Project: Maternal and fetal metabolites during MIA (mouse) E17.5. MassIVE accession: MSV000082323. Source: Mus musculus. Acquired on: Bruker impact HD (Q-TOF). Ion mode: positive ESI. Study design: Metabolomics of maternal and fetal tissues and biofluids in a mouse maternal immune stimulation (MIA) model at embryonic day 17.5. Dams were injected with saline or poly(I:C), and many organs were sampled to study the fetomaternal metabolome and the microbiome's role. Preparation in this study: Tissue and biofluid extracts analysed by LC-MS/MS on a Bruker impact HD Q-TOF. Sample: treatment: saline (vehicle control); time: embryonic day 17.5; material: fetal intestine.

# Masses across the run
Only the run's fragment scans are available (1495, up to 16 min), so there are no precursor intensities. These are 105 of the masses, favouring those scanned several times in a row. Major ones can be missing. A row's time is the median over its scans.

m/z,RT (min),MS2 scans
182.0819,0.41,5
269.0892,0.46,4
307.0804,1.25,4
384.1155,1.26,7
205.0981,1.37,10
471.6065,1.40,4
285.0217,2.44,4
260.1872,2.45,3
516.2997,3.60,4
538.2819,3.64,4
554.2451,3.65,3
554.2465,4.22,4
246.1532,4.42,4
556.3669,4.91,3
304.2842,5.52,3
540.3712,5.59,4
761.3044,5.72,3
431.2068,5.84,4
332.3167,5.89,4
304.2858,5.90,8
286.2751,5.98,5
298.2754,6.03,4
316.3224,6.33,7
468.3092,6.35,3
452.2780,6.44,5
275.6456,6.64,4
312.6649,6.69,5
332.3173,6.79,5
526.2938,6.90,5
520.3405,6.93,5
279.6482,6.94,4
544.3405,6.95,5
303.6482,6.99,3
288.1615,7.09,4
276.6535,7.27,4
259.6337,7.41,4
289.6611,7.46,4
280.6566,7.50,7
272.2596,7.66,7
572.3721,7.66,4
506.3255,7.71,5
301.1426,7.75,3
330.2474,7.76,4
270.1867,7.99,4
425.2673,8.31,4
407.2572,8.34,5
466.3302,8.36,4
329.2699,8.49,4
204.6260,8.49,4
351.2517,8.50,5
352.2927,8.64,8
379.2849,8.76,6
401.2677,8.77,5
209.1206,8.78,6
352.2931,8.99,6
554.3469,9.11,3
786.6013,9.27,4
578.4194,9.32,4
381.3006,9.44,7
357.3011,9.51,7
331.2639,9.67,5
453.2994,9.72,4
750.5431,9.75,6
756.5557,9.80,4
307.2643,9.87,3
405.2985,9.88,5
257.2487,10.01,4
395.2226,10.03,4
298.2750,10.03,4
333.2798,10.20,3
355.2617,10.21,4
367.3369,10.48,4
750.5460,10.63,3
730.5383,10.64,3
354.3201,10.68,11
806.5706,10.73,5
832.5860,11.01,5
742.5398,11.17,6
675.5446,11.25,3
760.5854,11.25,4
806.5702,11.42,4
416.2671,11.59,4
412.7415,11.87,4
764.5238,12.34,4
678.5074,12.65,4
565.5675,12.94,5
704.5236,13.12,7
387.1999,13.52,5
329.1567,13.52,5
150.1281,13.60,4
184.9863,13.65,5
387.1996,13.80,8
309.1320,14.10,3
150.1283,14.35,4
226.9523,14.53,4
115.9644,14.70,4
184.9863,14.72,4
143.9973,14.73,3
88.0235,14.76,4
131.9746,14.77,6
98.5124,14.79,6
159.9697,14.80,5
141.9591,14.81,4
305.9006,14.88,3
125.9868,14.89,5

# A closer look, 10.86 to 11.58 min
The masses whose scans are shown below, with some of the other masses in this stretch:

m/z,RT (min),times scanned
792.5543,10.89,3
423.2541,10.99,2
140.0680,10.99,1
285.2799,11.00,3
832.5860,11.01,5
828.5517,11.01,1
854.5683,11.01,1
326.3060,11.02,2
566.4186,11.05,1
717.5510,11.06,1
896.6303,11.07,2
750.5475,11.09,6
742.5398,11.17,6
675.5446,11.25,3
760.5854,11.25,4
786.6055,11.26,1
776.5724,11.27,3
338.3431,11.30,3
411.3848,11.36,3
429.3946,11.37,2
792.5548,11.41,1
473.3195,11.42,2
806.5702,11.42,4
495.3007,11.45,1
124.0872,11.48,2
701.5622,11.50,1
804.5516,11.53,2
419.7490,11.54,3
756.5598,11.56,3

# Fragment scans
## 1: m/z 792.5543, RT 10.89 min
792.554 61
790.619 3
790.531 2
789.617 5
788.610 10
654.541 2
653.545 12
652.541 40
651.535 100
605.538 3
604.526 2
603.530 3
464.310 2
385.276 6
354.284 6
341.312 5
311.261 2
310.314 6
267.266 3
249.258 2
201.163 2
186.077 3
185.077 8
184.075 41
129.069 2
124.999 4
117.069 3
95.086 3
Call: Ion formula C45H79NO8P+; adduct and structure open.

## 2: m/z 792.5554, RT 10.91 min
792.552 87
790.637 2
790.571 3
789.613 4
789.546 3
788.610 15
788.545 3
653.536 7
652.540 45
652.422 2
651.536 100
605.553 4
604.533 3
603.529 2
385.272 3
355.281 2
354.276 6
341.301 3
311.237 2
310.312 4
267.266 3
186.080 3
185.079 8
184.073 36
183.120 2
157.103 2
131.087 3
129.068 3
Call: Neutral losses: C2H8NO4P to 651.536. No formula scored well. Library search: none. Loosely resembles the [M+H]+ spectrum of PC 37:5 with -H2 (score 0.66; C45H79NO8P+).

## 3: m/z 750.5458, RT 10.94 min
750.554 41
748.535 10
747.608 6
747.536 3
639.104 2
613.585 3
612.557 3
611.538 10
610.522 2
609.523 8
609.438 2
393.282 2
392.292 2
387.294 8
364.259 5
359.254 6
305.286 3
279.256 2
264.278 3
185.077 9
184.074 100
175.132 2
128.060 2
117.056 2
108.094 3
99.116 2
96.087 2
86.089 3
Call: Ion formula probably C40H81NO7PS+. A better scan would help confirm this.
Annotated peaks: 184.074 C5H15NO4P+ | 387.294 C22H43O3S+ | 750.554 C40H81NO7PS+ precursor

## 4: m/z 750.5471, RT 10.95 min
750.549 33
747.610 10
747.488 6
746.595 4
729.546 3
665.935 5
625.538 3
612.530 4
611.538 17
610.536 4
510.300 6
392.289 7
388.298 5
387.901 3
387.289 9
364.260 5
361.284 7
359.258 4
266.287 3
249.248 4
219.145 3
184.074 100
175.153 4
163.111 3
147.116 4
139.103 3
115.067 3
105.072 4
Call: Ion formula probably C40H81NO7PS+.
Annotated peaks: 175.153 C10H23S+ | 184.074 C5H15NO4P+ | 388.298 C21H43NO3P+ | 610.536 C37H73NO3P+ (loss of C3H8O4S) | 750.549 C40H81NO7PS+ precursor

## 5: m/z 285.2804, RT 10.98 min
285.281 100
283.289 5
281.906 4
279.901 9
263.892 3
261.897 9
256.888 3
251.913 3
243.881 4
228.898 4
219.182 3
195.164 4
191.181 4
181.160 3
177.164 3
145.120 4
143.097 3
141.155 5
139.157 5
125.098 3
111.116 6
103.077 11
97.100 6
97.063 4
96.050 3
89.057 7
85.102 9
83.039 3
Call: Ion formula C18H37O2+; adduct and structure open. A better scan would help confirm this.

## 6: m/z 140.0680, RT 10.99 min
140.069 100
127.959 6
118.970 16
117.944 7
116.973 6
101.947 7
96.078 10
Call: Ion formula probably C5H11NNaO2+. Another ion of the same compound would help confirm this.

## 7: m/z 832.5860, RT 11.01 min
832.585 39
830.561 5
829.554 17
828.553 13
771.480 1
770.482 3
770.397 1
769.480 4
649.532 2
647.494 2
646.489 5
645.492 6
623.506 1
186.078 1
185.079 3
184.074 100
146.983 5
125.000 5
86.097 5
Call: C48H83NO8P+; most likely C48H82NO8P as [M+H]+. No structure assigned. A better scan would help confirm this.
Annotated peaks: 86.097 C5H12N+ | 125.000 C2H6O4P+ | 184.074 C5H15NO4P+ | 832.585 C48H83NO8P+ precursor

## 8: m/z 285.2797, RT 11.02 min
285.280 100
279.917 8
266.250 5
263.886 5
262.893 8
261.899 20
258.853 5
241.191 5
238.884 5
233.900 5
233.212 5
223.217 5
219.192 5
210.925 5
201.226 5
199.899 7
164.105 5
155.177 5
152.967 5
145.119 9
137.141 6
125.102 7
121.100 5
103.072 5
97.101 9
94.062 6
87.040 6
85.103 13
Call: Ion formula probably C18H37O2+.

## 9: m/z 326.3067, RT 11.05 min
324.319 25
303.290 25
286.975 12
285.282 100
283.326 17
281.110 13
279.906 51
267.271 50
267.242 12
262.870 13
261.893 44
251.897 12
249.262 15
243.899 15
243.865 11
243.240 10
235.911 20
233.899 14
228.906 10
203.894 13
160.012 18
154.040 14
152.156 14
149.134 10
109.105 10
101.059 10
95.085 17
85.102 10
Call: Ion formula probably C20H40NO2+. Much of the strong signal is not assigned to this ion.

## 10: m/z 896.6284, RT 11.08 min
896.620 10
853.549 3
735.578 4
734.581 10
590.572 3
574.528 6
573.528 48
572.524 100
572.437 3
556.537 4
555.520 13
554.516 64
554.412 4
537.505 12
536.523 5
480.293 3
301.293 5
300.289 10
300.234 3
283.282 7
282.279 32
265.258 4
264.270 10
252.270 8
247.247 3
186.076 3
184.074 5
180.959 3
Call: Neutral losses: C6H10O5 to 734.581, C12H20O10 to 572.524. No formula scored well. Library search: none.

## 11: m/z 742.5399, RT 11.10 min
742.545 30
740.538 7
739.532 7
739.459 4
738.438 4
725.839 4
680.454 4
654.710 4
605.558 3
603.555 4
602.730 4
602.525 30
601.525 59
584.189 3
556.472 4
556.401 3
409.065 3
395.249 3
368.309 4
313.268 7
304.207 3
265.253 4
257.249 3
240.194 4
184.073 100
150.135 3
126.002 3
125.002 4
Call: Ion formula C41H77NO8P+; adduct and structure open. Class: Glycerophospholipids. A better scan would help confirm this.
Annotated peaks: 601.525 C39H69O4+ (loss of C2H8NO4P)

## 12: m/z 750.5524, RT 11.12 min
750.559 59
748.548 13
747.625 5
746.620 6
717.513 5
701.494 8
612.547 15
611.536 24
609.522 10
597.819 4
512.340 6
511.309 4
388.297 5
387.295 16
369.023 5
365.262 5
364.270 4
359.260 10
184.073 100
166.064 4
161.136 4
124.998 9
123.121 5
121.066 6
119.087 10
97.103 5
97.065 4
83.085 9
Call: By mass alone: 121.066 C8H9O+, 83.085 C6H11+. No formula scored well. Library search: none.

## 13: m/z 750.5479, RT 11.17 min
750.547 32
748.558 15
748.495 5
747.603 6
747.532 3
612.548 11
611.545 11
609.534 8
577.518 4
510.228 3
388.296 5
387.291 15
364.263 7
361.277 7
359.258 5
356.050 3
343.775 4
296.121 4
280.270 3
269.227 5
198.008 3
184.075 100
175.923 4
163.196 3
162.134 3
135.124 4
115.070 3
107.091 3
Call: Ion formula probably C40H81NO7PS+.
Annotated peaks: 184.075 C5H15NO4P+ | 269.227 C20H29+ | 364.263 C18H39NO4P+ | 387.291 C25H39O3+ | 609.534 C38H73O3S+ (loss of C2H8NO4P) | 611.545 C38H75O3S+ (loss of C2H6NO4P) | 750.547 C40H81NO7PS+ precursor

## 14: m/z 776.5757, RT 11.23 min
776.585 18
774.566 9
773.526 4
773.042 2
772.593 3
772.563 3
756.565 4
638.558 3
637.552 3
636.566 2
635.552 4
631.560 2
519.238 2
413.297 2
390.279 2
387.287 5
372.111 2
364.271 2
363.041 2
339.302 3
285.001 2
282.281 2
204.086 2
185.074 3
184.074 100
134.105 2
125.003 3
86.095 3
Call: Tentatively the lipid PC 34:1;O (C42H82NO9P, [M+H]+).
Annotated peaks: 184.074 C5H15NO4P+ | 776.585 C42H83NO9P+ precursor

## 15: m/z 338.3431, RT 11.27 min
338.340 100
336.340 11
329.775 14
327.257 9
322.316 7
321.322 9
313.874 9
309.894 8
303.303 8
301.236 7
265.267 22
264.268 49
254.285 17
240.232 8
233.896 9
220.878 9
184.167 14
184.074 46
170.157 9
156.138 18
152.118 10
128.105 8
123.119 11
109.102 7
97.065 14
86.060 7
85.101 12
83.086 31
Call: By mass alone: 109.102 C8H13+, 97.065 C6H9O+, 85.101 C6H13+, 83.086 C6H11+. No formula scored well. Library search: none.

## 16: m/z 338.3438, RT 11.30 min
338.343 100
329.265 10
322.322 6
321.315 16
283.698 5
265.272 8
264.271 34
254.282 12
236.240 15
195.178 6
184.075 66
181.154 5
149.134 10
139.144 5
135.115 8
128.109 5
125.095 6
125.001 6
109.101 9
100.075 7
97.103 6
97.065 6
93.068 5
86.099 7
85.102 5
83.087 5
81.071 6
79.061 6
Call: By mass alone: 109.101 C8H13+, 85.102 C6H13+, 81.071 C6H9+. No formula scored well. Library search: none.

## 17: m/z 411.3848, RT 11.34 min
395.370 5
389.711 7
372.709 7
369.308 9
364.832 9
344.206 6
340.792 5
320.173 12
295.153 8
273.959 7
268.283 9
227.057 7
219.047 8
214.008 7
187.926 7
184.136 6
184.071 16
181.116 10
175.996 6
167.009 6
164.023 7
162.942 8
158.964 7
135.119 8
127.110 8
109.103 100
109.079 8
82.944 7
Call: Ion formula probably C26H51O3+. A better scan would help confirm this. Much of the strong signal is not assigned to this ion.

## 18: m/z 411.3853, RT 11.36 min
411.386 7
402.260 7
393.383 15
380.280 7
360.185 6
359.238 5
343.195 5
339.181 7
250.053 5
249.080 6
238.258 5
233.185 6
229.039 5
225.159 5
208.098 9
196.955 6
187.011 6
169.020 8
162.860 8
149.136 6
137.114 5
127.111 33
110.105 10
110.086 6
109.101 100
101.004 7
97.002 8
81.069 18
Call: Ion formula probably C26H51O3+. A better scan would help confirm this.
Annotated peaks: 109.101 C8H13+ | 411.386 C26H51O3+ precursor
Ranked candidates for C26H50O3 [M+H]+: 0.12 4-(oxolan-2-yl)butan-2-yl octadecanoate, CCCCCCCCCCCCCCCCCC(=O)OC(C)CCC1CCCO1 | 0.88 other

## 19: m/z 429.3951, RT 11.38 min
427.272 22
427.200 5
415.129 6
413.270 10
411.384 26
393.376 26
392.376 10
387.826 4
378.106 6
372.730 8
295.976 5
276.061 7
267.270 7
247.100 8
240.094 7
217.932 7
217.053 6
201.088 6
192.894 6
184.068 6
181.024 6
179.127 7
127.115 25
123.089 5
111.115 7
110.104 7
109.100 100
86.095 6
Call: Ion formula probably C26H53O4+.

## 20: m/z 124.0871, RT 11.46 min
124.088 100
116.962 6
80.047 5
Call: Ion formula C6H10N3+; adduct and structure open. A better scan would help confirm this.

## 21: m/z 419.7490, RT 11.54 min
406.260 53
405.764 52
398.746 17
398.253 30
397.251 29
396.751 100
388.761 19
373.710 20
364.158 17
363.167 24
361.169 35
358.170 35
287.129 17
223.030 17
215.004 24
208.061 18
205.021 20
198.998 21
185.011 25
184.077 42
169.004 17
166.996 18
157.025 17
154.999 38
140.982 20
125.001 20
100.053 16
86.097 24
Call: Neutral losses: C2H6O to 373.710. By mass alone: 86.097 C5H12N+. No formula scored well. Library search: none.

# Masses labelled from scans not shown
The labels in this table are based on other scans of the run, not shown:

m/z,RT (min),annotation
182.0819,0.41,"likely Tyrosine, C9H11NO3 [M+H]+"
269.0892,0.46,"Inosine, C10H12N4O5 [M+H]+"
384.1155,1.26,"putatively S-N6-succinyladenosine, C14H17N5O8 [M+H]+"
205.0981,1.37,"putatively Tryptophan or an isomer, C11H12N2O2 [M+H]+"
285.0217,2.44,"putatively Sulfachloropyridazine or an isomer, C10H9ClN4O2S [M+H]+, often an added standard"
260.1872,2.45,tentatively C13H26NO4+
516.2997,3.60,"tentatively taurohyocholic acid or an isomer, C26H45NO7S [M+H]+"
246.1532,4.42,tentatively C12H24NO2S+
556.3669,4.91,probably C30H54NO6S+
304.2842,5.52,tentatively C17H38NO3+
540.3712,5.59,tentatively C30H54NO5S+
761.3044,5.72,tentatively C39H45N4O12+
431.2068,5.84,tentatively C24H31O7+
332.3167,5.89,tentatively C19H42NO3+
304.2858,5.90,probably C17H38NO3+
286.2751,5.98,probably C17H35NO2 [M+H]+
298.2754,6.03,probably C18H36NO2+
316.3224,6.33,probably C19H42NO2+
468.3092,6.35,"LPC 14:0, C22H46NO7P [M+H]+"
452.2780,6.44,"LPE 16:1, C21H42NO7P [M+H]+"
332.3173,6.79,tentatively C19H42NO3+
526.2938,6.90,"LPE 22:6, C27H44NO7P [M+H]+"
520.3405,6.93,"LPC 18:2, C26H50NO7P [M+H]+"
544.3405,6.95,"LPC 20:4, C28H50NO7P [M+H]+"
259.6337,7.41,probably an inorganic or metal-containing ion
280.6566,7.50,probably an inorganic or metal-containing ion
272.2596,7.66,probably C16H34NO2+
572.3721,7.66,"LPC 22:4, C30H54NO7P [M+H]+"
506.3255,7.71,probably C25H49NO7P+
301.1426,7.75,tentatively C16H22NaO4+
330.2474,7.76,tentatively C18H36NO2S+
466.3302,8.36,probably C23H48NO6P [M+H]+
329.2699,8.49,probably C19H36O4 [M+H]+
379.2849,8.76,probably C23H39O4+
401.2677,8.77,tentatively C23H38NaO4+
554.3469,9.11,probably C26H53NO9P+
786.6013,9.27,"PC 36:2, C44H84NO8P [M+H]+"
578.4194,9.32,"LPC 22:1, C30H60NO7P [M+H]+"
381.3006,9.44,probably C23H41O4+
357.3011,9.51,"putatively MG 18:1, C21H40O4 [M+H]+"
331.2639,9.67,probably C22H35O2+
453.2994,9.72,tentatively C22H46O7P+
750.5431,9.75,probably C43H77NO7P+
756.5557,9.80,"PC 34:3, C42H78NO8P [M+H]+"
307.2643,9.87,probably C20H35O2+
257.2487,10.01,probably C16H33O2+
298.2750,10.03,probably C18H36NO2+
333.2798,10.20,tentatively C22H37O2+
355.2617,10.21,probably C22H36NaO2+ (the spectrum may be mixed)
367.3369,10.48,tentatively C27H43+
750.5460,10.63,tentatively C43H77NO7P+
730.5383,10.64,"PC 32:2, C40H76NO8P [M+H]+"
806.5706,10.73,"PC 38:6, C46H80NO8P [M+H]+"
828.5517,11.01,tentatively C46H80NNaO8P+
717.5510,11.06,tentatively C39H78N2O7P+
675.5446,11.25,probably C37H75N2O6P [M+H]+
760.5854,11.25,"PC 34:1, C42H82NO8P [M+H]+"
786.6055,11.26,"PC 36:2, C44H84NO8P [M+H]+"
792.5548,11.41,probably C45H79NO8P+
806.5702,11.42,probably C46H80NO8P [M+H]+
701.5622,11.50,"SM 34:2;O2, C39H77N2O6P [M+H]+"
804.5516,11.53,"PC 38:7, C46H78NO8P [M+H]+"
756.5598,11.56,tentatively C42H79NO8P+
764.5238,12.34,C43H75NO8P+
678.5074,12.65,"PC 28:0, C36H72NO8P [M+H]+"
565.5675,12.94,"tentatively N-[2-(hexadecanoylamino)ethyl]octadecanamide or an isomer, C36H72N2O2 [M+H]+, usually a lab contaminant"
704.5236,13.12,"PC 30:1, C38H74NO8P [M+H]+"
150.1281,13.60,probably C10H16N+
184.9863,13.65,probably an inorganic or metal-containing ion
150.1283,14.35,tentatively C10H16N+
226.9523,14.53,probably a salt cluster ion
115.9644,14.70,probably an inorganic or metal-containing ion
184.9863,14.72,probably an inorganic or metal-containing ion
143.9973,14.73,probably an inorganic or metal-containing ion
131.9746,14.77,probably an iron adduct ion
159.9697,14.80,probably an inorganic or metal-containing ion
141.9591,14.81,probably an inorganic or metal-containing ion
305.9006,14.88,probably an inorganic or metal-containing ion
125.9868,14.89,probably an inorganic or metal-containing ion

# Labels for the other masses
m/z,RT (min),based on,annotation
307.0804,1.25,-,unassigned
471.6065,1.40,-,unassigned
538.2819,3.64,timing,probably [M+Na]+ of the molecule that gives 516.2997 (tentatively taurohyocholic acid or an isomer)
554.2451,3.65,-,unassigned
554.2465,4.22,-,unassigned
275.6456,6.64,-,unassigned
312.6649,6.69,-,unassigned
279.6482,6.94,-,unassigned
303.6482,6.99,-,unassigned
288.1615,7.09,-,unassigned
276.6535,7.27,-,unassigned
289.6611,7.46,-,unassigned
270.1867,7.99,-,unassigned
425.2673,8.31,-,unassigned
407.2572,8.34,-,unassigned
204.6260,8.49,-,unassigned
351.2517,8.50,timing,probably [M+Na]+ of the molecule that gives 329.2699 (C19H36O4)
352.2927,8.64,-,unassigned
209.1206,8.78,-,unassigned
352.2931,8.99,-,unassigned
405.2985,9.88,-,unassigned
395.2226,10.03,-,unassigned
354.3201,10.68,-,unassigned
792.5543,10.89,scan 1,probably C45H79NO8P+
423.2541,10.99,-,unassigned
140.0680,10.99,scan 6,tentatively C5H11NNaO2+
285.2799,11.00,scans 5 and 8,probably C18H37O2+
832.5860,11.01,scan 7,probably C48H82NO8P [M+H]+
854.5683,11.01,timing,probably [M+Na]+ of the molecule that gives 832.5860 (C48H82NO8P)
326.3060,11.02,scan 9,tentatively C20H40NO2+ (the spectrum may be mixed)
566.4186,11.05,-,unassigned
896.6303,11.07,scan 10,unassigned
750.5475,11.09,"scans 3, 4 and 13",tentatively C40H81NO7PS+
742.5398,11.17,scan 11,probably C41H77NO8P+
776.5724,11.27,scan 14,"tentatively PC 34:1;O, C42H82NO9P [M+H]+"
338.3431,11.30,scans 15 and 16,unassigned
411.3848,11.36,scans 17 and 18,tentatively C26H51O3+ (the spectrum may be mixed)
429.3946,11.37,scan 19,tentatively C26H53O4+
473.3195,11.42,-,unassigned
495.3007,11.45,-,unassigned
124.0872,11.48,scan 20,probably C6H10N3+
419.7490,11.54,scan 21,unassigned
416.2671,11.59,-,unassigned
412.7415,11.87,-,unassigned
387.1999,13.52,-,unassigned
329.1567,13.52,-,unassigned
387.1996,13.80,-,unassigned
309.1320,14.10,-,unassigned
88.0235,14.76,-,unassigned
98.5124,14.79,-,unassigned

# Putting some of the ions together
- At 3.60 min, 2 masses probably come from one molecule, tentatively taurohyocholic acid or an isomer (C26H45NO7S): 516.2997 [M+H]+ and 538.2819 [M+Na]+.
- At 8.49 min, 2 masses probably come from one molecule, C19H36O4: 329.2699 [M+H]+ and 351.2517 [M+Na]+.
- At 11.01 min, 2 masses probably come from one molecule, C48H82NO8P: 832.5860 [M+H]+ and 854.5683 [M+Na]+.